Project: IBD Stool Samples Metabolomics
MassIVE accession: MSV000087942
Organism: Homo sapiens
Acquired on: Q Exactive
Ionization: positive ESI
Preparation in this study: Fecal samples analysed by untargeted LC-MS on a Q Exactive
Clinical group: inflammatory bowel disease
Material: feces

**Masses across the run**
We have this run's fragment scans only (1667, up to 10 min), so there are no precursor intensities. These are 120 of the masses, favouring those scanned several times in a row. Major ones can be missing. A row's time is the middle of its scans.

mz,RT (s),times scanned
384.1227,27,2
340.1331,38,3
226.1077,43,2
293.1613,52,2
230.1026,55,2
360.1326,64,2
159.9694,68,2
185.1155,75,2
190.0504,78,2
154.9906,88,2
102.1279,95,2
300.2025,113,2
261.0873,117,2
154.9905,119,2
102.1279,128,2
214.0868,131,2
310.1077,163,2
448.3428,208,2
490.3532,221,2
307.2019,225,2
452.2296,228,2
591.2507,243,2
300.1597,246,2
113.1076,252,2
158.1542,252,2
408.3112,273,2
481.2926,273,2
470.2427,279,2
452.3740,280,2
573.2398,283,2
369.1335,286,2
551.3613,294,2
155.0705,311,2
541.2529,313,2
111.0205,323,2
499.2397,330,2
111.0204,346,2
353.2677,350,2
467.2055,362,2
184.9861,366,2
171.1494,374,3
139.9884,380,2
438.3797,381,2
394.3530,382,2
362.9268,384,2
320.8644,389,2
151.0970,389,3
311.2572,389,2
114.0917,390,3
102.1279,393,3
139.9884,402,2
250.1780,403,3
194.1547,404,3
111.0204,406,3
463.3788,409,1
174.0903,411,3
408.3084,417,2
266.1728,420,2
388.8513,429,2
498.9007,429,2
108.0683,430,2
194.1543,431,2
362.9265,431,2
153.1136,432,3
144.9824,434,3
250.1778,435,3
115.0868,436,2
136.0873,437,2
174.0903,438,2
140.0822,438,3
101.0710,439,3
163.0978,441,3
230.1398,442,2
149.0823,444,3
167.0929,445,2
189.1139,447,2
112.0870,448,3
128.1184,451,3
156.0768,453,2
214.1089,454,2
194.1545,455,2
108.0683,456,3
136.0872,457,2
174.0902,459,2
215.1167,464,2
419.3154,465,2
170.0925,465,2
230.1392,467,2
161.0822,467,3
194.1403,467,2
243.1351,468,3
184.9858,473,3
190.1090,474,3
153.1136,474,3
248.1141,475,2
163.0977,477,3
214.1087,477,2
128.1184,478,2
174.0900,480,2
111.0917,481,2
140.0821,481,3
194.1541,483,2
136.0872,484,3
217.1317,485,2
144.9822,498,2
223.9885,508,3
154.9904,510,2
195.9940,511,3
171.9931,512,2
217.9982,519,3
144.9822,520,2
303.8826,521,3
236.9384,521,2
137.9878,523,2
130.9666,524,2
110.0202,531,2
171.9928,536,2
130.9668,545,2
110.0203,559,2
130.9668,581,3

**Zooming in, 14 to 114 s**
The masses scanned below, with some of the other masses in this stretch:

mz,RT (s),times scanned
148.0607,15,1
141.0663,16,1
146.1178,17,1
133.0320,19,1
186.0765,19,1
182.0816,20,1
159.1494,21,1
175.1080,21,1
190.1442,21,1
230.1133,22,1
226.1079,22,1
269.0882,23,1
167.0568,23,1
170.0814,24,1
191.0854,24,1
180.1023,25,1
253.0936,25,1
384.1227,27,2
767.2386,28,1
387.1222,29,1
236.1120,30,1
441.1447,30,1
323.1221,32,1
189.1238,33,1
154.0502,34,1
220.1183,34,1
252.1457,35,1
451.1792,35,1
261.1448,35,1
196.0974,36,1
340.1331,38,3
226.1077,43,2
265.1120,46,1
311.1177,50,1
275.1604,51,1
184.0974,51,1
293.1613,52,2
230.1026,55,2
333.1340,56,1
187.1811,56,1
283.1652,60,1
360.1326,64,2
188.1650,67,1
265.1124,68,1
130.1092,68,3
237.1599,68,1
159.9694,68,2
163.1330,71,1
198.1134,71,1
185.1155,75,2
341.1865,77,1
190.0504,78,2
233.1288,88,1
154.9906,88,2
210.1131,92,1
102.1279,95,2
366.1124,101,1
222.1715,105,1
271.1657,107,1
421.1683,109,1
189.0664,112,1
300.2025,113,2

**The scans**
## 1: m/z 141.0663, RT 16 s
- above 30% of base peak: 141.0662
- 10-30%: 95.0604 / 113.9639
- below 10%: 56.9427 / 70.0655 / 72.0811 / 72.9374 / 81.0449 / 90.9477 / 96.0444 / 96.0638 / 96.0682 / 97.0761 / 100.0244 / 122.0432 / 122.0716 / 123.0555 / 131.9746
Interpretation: C6H9N2O2+; most likely C6H8N2O2 as [M+H]+. No structure assigned.

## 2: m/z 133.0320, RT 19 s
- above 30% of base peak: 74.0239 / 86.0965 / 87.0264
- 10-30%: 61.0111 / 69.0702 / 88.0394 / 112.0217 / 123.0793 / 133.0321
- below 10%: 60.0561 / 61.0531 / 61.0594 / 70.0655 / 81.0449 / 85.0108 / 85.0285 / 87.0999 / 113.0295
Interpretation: Losses from the precursor: CH2O2 to 87.0264. Low-mass fragments fit 85.0285 C4H5O2+, 69.0702 C5H9+. Formula: undetermined. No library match.

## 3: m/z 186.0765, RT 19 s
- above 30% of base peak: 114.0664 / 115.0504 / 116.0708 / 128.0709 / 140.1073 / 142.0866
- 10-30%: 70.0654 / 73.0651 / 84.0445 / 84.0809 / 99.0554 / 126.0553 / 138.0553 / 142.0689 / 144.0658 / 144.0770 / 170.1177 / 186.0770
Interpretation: Composition C8H12NO4+; not identified further. This scan alone may not settle the call. Estimated probability 0.97.
Peaks: m/z 70.0654 C4H8N+; m/z 73.0651 C4H9O+; m/z 84.0445 C4H6NO+; m/z 84.0809 C5H10N+; m/z 116.0708 C5H10NO2+ (loss of C3H2O2); m/z 126.0553 C6H8NO2+ (loss of C2H4O2); m/z 128.0709 C6H10NO2+ (loss of C2H2O2); m/z 138.0553 C7H8NO2+ (loss of CH4O2); m/z 142.0866 C7H12NO2+ (loss of CO2); m/z 144.0658 C6H10NO3+ (loss of C2H2O); m/z 186.0770 C8H12NO4+ (precursor)

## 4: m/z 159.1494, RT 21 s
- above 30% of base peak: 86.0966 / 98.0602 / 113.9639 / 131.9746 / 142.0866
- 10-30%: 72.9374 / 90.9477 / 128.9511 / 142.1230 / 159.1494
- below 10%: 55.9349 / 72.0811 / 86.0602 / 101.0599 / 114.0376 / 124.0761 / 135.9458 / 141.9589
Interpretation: C8H19N2O+; most likely C8H18N2O as [M+H]+. No structure assigned. Much of the strong signal is not assigned to this ion.

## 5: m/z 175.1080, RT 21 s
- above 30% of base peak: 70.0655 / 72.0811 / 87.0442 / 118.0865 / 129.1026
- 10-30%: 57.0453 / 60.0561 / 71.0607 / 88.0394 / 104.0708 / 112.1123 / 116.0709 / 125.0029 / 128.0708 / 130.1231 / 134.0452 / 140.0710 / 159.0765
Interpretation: [M+H]+ of C7H14N2O3; probably Gly-Val, CC(C)C(NC(=O)CN)C(=O)O or a near isomer. Estimated probability 0.83. Class: Carboxylic acids and derivatives.
Peaks: m/z 57.0453 C2H5N2+; m/z 70.0655 C4H8N+; m/z 71.0607 C3H7N2+; m/z 72.0811 C4H10N+; m/z 87.0442 C4H7O2+ (loss of C3H8N2O); m/z 88.0394 C3H6NO2+ (loss of C4H9NO); m/z 104.0708 C4H10NO2+ (loss of C3H5NO); m/z 116.0709 C5H10NO2+ (loss of C2H5NO); m/z 118.0865 C5H12NO2+ (loss of C2H3NO); m/z 128.0708 C6H10NO2+ (loss of CH5NO); m/z 129.1026 C6H13N2O+ (loss of CH2O2); m/z 140.0710 C7H10NO2+ (loss of H2O + NH3); m/z 159.0765 C6H11N2O3+ (loss of CH4)

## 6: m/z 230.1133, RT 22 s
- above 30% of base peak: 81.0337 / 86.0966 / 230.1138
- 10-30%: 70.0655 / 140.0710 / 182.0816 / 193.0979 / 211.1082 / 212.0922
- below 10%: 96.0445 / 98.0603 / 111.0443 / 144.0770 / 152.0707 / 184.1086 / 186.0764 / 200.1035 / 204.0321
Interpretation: C9H16N3O4+; most likely C9H15N3O4 as [M+H]+. No structure assigned. Estimated probability 0.73.
Peaks: m/z 70.0655 C4H8N+; m/z 81.0337 C5H5O+; m/z 86.0966 C5H12N+; m/z 96.0445 C5H6NO+; m/z 98.0603 C5H8NO+; m/z 111.0443 C6H7O2+; m/z 140.0710 C7H10NO2+ (loss of C2H6N2O2); m/z 144.0770 C5H10N3O2+ (loss of C4H6O2); m/z 152.0707 C8H10NO2+ (loss of CH6N2O2); m/z 184.1086 C8H14N3O2+ (loss of CH2O2); m/z 186.0764 C8H12NO4+ (loss of CH4N2); m/z 200.1035 C8H14N3O3+ (loss of CH2O); m/z 230.1138 C9H16N3O4+ (precursor)

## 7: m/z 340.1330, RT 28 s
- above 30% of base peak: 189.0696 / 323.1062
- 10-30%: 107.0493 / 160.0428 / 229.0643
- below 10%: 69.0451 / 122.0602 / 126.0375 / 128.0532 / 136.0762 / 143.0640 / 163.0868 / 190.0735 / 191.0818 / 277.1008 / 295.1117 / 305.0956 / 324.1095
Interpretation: Tentative composition C15H22N3O4S+. Estimated probability 0.89. Class: Carboxylic acids and derivatives.
Peaks: m/z 69.0451 C3H5N2+; m/z 107.0493 C7H7O+; m/z 122.0602 C7H8NO+; m/z 126.0375 C6H8NS+; m/z 128.0532 C6H10NS+; m/z 136.0762 C8H10NO+; m/z 143.0640 C6H11N2S+; m/z 160.0428 C6H10NO2S+; m/z 163.0868 C9H11N2O+; m/z 189.0696 C7H13N2O2S+; m/z 191.0818 C10H11N2O2+; m/z 229.0643 C9H13N2O3S+; m/z 295.1117 C14H19N2O3S+ (loss of CH3NO); m/z 305.0956 C15H17N2O3S+ (loss of H2O + NH3); m/z 323.1062 C15H19N2O4S+ (loss of NH3)

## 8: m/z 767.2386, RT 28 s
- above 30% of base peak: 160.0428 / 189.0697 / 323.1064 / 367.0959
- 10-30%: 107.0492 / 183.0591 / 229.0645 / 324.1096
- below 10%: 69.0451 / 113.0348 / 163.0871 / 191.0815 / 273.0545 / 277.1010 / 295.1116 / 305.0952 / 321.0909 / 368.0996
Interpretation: Tentative composition C32H43N6O12S2+. Estimated probability 0.90. Class: Carboxylic acids and derivatives.
Peaks: m/z 69.0451 C3H5N2+; m/z 107.0492 C7H7O+; m/z 113.0348 C4H5N2O2+; m/z 160.0428 C6H10NO2S+; m/z 163.0871 C9H11N2O+; m/z 183.0591 C8H11N2OS+; m/z 191.0815 C10H11N2O2+

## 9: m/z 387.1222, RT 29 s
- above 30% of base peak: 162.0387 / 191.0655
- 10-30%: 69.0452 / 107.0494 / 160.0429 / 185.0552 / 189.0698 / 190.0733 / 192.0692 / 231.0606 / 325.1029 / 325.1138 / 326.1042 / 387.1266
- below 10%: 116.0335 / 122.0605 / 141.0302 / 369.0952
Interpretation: Low-mass fragments fit 141.0302 C5H5N2O3+, 122.0605 C7H8NO+, 107.0494 C7H7O+, 69.0452 C3H5N2+. Formula: undetermined. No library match.

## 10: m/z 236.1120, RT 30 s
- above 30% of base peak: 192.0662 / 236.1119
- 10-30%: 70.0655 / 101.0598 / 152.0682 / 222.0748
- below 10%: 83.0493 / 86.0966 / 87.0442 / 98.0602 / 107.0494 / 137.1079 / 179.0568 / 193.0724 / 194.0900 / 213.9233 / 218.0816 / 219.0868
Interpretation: Losses from the precursor: NH3 to 219.0868. Low-mass fragments fit 107.0494 C7H7O+, 101.0598 C5H9O2+, 98.0602 C5H8NO+, 87.0442 C4H7O2+, 86.0966 C5H12N+, 83.0493 C5H7O+, 70.0655 C4H8N+. Formula: undetermined. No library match.

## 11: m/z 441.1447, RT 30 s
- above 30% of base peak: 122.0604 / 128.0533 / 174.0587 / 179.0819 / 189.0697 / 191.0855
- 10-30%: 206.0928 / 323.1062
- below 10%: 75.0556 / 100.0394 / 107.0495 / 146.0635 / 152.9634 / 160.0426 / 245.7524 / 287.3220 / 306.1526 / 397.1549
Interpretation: C18H25N4O7S+; most likely C18H24N4O7S as [M+H]+. No structure assigned. Estimated probability 0.88. Class: Carboxylic acids and derivatives.
Peaks: m/z 75.0556 C2H7N2O+; m/z 100.0394 C4H6NO2+; m/z 107.0495 C7H7O+; m/z 122.0604 C7H8NO+; m/z 128.0533 C6H10NS+; m/z 146.0635 C6H12NOS+; m/z 160.0426 C6H10NO2S+; m/z 174.0587 C7H12NO2S+; m/z 179.0819 C9H11N2O2+; m/z 206.0928 C10H12N3O2+; m/z 306.1526 C17H24NO2S+; m/z 323.1062 C15H19N2O4S+; m/z 397.1549 C17H25N4O5S+ (loss of CO2)

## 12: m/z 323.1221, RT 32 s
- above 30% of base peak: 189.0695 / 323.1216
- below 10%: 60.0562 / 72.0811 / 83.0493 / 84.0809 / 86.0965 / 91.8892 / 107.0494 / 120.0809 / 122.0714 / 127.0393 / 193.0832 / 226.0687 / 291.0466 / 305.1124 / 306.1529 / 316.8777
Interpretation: Tentative composition C13H20N2NaO6+. This ion alone may not settle the call. Estimated probability 0.68.
Peaks: m/z 72.0811 C4H10N+; m/z 83.0493 C5H7O+; m/z 84.0809 C5H10N+; m/z 86.0965 C5H12N+; m/z 107.0494 C7H7O+; m/z 120.0809 C8H10N+; m/z 127.0393 C6H7O3+; m/z 226.0687 C8H13NNaO5+ (loss of C5H7NO); m/z 305.1124 C13H18N2NaO5+ (loss of H2O); m/z 323.1216 C13H20N2NaO6+ (precursor)

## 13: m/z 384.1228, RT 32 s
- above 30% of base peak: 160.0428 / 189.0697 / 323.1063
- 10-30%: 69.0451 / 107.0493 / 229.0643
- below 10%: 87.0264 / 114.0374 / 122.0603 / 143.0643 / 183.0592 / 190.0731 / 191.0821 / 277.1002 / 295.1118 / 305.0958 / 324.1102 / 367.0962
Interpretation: [M+H]+ of C16H21N3O6S; a weak lead is amoxicilloic acid, CC1(C)SC(C(NC(=O)C(N)c2ccc(O)cc2)C(=O)O)NC1C(=O)O or something close to it. Estimated probability 0.58.
Peaks: m/z 69.0451 C3H5N2+; m/z 87.0264 C4H7S+; m/z 107.0493 C7H7O+; m/z 114.0374 C5H8NS+; m/z 122.0603 C7H8NO+; m/z 143.0643 C6H11N2S+; m/z 160.0428 C6H10NO2S+; m/z 183.0592 C8H11N2OS+; m/z 191.0821 C10H11N2O2+; m/z 229.0643 C9H13N2O3S+; m/z 277.1002 C14H17N2O2S+; m/z 295.1118 C14H19N2O3S+ (loss of C2H3NO3); m/z 305.0958 C15H17N2O3S+ (loss of CH5NO3); m/z 323.1063 C15H19N2O4S+ (loss of CH3NO2); m/z 367.0962 C16H19N2O6S+ (loss of NH3)

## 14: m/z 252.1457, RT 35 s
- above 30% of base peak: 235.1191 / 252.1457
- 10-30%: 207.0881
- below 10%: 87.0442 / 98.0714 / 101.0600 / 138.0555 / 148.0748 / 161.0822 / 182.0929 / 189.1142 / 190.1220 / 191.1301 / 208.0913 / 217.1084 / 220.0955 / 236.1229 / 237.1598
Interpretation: C11H18N5O2+; most likely C11H17N5O2 as [M+H]+. No structure assigned. Estimated probability 0.87.
Peaks: m/z 98.0714 C4H8N3+; m/z 182.0929 C8H12N3O2+ (loss of C3H6N2); m/z 207.0881 C9H11N4O2+ (loss of C2H7N); m/z 235.1191 C11H15N4O2+ (loss of NH3); m/z 252.1457 C11H18N5O2+ (precursor)

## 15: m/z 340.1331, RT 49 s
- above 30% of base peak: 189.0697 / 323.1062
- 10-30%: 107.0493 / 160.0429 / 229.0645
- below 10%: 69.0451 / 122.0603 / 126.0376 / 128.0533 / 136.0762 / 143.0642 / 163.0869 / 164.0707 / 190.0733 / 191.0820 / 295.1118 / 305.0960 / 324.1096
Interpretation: Likely CC1(C)SC(CNC(=O)C(N)c2ccc(O)cc2)NC1C(=O)O (C15H21N3O4S, [M+H]+). Estimated probability 0.73. Class: Carboxylic acids and derivatives.
Peaks: m/z 69.0451 C3H5N2+; m/z 107.0493 C7H7O+; m/z 122.0603 C7H8NO+; m/z 126.0376 C6H8NS+; m/z 143.0642 C6H11N2S+; m/z 160.0429 C6H10NO2S+; m/z 163.0869 C9H11N2O+; m/z 189.0697 C7H13N2O2S+; m/z 191.0820 C10H11N2O2+; m/z 229.0645 C9H13N2O3S+; m/z 295.1118 C14H19N2O3S+ (loss of CH3NO); m/z 305.0960 C15H17N2O3S+ (loss of H2O + NH3); m/z 323.1062 C15H19N2O4S+ (loss of NH3)
Structure candidates for C15H21N3O4S [M+H]+, most likely first: CC1(C)SC(CNC(=O)C(N)c2ccc(O)cc2)NC1C(=O)O: 0.73; not listed: 0.27

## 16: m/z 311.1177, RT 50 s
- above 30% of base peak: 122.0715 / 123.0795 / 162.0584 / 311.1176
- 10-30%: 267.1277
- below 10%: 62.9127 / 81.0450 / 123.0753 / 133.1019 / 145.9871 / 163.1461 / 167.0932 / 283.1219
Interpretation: Losses from the precursor: CO to 283.1219, CO2 to 267.1277. Formula candidates: C13H19N4O3S+ 0.75. If right, neutral C13H18N4O3S, [M+H]+. Assuming C13H19N4O3S+: fragment formulas: 283.1219 C12H19N4O2S+, 267.1277 C12H19N4OS+, 167.0932 C7H11N4O+, 162.0584 C6H12NO2S+, 133.1019 C10H13+, 122.0715 C6H8N3+, 81.0450 C4H5N2+. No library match.

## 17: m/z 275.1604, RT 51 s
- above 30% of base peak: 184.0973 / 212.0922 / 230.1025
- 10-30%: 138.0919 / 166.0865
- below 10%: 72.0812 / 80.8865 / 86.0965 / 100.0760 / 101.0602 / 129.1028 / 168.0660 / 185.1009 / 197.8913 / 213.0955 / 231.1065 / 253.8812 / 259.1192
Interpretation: Tentative composition C12H23N2O5+. Estimated probability 0.86.
Peaks: m/z 100.0760 C5H10NO+; m/z 138.0919 C8H12NO+; m/z 166.0865 C9H12NO2+; m/z 184.0973 C9H14NO3+ (loss of C3H9NO2); m/z 212.0922 C10H14NO4+; m/z 230.1025 C10H16NO5+ (loss of C2H7N)

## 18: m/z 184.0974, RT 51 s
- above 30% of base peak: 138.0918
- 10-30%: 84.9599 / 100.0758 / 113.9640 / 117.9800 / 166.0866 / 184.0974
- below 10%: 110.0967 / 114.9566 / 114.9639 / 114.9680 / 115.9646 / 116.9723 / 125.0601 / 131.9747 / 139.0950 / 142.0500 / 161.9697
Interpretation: Tentative composition C9H14NO3+. Estimated probability 0.56.
Peaks: m/z 100.0758 C5H10NO+ (loss of C4H4O2); m/z 138.0918 C8H12NO+ (loss of CH2O2); m/z 142.0500 C6H8NO3+ (loss of C3H6); m/z 166.0866 C9H12NO2+ (loss of H2O); m/z 184.0974 C9H14NO3+ (precursor)

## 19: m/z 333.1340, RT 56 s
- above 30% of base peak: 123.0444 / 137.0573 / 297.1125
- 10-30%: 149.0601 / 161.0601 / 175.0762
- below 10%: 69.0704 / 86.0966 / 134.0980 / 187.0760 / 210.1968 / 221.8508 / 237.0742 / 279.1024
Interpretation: C18H21O6+; most likely C18H20O6 as [M+H]+. No structure assigned. Estimated probability 0.85.
Peaks: m/z 69.0704 C5H9+; m/z 123.0444 C7H7O2+; m/z 149.0601 C9H9O2+; m/z 161.0601 C10H9O2+; m/z 175.0762 C11H11O2+; m/z 187.0760 C12H11O2+; m/z 279.1024 C18H15O3+ (loss of 3 H2O); m/z 297.1125 C18H17O4+ (loss of 2 H2O)
Structure candidates for C18H20O6 [M+H]+, most likely first: OCC1C(Cc2ccc(O)c(O)c2)COC1c1ccc(O)c(O)c1 (in silico): 0.09; OCC(=Cc1ccc(O)c(O)c1)C(CO)Cc1ccc(O)c(O)c1: 0.06; not listed: 0.85

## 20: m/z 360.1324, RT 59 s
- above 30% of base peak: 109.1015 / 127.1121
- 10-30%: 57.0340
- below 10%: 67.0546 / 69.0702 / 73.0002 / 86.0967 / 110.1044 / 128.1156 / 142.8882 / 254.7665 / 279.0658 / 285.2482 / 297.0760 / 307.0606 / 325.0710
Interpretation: Low-mass fragments fit 127.1121 C8H15O+, 109.1015 C8H13+, 86.0967 C5H12N+, 67.0546 C5H7+, 57.0340 C3H5O+. Formula candidates: C12H26NO9S+ 0.38; C19H17F3N3O+ 0.10. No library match.

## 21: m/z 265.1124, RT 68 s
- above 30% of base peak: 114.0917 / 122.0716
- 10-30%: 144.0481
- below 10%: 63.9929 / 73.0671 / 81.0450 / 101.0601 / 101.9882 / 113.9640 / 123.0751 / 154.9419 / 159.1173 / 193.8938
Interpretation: Tentative composition C12H17N4OS+. Estimated probability 0.62.
Peaks: m/z 81.0450 C4H5N2+; m/z 114.0917 C6H12NO+; m/z 122.0716 C6H8N3+; m/z 144.0481 C6H10NOS+

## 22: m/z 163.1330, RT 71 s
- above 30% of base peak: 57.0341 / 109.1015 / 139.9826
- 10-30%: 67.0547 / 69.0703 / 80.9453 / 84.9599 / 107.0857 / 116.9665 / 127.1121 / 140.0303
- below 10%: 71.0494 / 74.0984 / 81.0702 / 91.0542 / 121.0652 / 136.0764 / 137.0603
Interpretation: Tentative composition C8H19O3+. This spectrum alone may not be enough to confirm it.

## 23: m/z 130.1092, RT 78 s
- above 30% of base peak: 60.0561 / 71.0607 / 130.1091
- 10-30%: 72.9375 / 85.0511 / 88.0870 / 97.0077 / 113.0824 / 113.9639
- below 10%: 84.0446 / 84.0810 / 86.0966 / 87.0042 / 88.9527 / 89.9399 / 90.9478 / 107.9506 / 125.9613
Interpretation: C4H12N5+; most likely C4H11N5 as [M+H]+. No structure assigned. Estimated probability 0.97. Class: Organonitrogen compounds.
Peaks: m/z 71.0607 C3H7N2+ (loss of CH5N3); m/z 88.0870 C3H10N3+ (loss of CH2N2); m/z 113.0824 C4H9N4+ (loss of NH3); m/z 130.1091 C4H12N5+ (precursor)

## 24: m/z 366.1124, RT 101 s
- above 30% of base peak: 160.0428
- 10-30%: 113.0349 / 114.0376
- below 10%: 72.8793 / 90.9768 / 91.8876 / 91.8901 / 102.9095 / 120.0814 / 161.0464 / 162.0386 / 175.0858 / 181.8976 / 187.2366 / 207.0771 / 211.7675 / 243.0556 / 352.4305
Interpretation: C16H20N3O5S+; most likely C16H19N3O5S as [M+H]+. No structure assigned. Estimated probability 0.96. Class: Peptidomimetics.
Peaks: m/z 113.0349 C4H5N2O2+; m/z 114.0376 C5H8NS+; m/z 160.0428 C6H10NO2S+
Structure candidates for C16H19N3O5S [M+H]+, most likely first: amoxicillin diketopiperazine, CC1(C)SC(C2NC(=O)C(c3ccc(O)cc3)NC2=O)NC1C(=O)O: 0.18; not listed: 0.82

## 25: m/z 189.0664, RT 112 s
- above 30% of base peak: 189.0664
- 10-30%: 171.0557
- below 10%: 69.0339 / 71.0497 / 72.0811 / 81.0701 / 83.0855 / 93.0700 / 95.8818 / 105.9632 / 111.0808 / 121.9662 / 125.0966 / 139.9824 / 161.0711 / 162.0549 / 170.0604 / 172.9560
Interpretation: Tentative composition C10H9N2O2+. Estimated probability 0.59.
Peaks: m/z 69.0339 C4H5O+; m/z 93.0700 C7H9+ (loss of C3N2O2); m/z 161.0711 C9H9N2O+ (loss of CO); m/z 162.0549 C9H8NO2+ (loss of HCN); m/z 171.0557 C10H7N2O+ (loss of H2O); m/z 189.0664 C10H9N2O2+ (precursor)

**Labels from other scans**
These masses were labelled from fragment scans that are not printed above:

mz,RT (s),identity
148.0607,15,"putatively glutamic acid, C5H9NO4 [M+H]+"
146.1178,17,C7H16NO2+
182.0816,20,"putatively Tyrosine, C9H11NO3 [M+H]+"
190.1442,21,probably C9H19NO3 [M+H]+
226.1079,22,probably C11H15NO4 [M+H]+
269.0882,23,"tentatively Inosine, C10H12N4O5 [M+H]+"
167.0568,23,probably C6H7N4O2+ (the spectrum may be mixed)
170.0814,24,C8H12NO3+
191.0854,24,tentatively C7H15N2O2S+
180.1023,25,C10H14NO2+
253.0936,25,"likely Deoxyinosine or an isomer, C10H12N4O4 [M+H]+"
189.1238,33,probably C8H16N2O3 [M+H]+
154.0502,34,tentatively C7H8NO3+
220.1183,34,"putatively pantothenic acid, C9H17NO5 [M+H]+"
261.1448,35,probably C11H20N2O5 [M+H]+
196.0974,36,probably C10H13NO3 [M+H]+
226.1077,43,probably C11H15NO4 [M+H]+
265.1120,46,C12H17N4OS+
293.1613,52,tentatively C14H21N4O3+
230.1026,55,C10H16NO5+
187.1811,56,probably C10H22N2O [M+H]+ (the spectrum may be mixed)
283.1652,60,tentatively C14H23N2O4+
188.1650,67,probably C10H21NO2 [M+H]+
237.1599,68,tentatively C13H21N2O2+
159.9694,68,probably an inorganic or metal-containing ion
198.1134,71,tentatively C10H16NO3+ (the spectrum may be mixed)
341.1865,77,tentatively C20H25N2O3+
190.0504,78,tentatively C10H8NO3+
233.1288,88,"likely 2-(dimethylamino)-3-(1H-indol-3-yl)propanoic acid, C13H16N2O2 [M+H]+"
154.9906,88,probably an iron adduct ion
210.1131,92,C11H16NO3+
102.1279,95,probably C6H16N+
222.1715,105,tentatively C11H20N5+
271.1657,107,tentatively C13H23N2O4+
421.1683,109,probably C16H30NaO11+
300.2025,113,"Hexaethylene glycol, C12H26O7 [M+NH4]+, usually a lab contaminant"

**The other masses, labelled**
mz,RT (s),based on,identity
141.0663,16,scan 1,probably C6H8N2O2 [M+H]+
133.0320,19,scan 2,unlabelled
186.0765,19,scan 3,probably C8H12NO4+
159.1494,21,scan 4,probably C8H18N2O [M+H]+ (the spectrum may be mixed)
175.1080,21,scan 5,"likely Gly-Val or an isomer, C7H14N2O3 [M+H]+"
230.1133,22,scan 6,probably C9H15N3O4 [M+H]+
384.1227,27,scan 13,"tentatively amoxicilloic acid or an isomer, C16H21N3O6S [M+H]+"
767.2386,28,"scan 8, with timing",probably [2M+H]+ of the molecule that gives 384.1227 (tentatively amoxicilloic acid or an isomer)
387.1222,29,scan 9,unlabelled
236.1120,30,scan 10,unlabelled
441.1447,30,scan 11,probably C18H24N4O7S [M+H]+
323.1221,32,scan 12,tentatively C13H20N2NaO6+
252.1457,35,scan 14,probably C11H17N5O2 [M+H]+
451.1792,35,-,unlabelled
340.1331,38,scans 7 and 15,"likely CC1(C)SC(CNC(=O)C(N)c2ccc(O)cc2)NC1C(=O)O, C15H21N3O4S [M+H]+"
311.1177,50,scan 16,unlabelled
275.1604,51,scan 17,tentatively C12H23N2O5+
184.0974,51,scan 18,tentatively C9H14NO3+
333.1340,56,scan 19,probably C18H20O6 [M+H]+
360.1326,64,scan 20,unlabelled
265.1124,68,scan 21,tentatively C12H17N4OS+
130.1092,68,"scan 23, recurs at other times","probably C4H11N5 [M+H]+ (perhaps background, or a peak's tail)"
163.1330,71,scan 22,tentatively C8H19O3+
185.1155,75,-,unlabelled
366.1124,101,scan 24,probably C16H19N3O5S [M+H]+
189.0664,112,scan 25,tentatively C10H9N2O2+

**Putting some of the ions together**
- At 27 s, 2 masses probably come from one molecule, tentatively amoxicilloic acid or an isomer (C16H21N3O6S): 384.1227 [M+H]+ and 767.2386 [2M+H]+.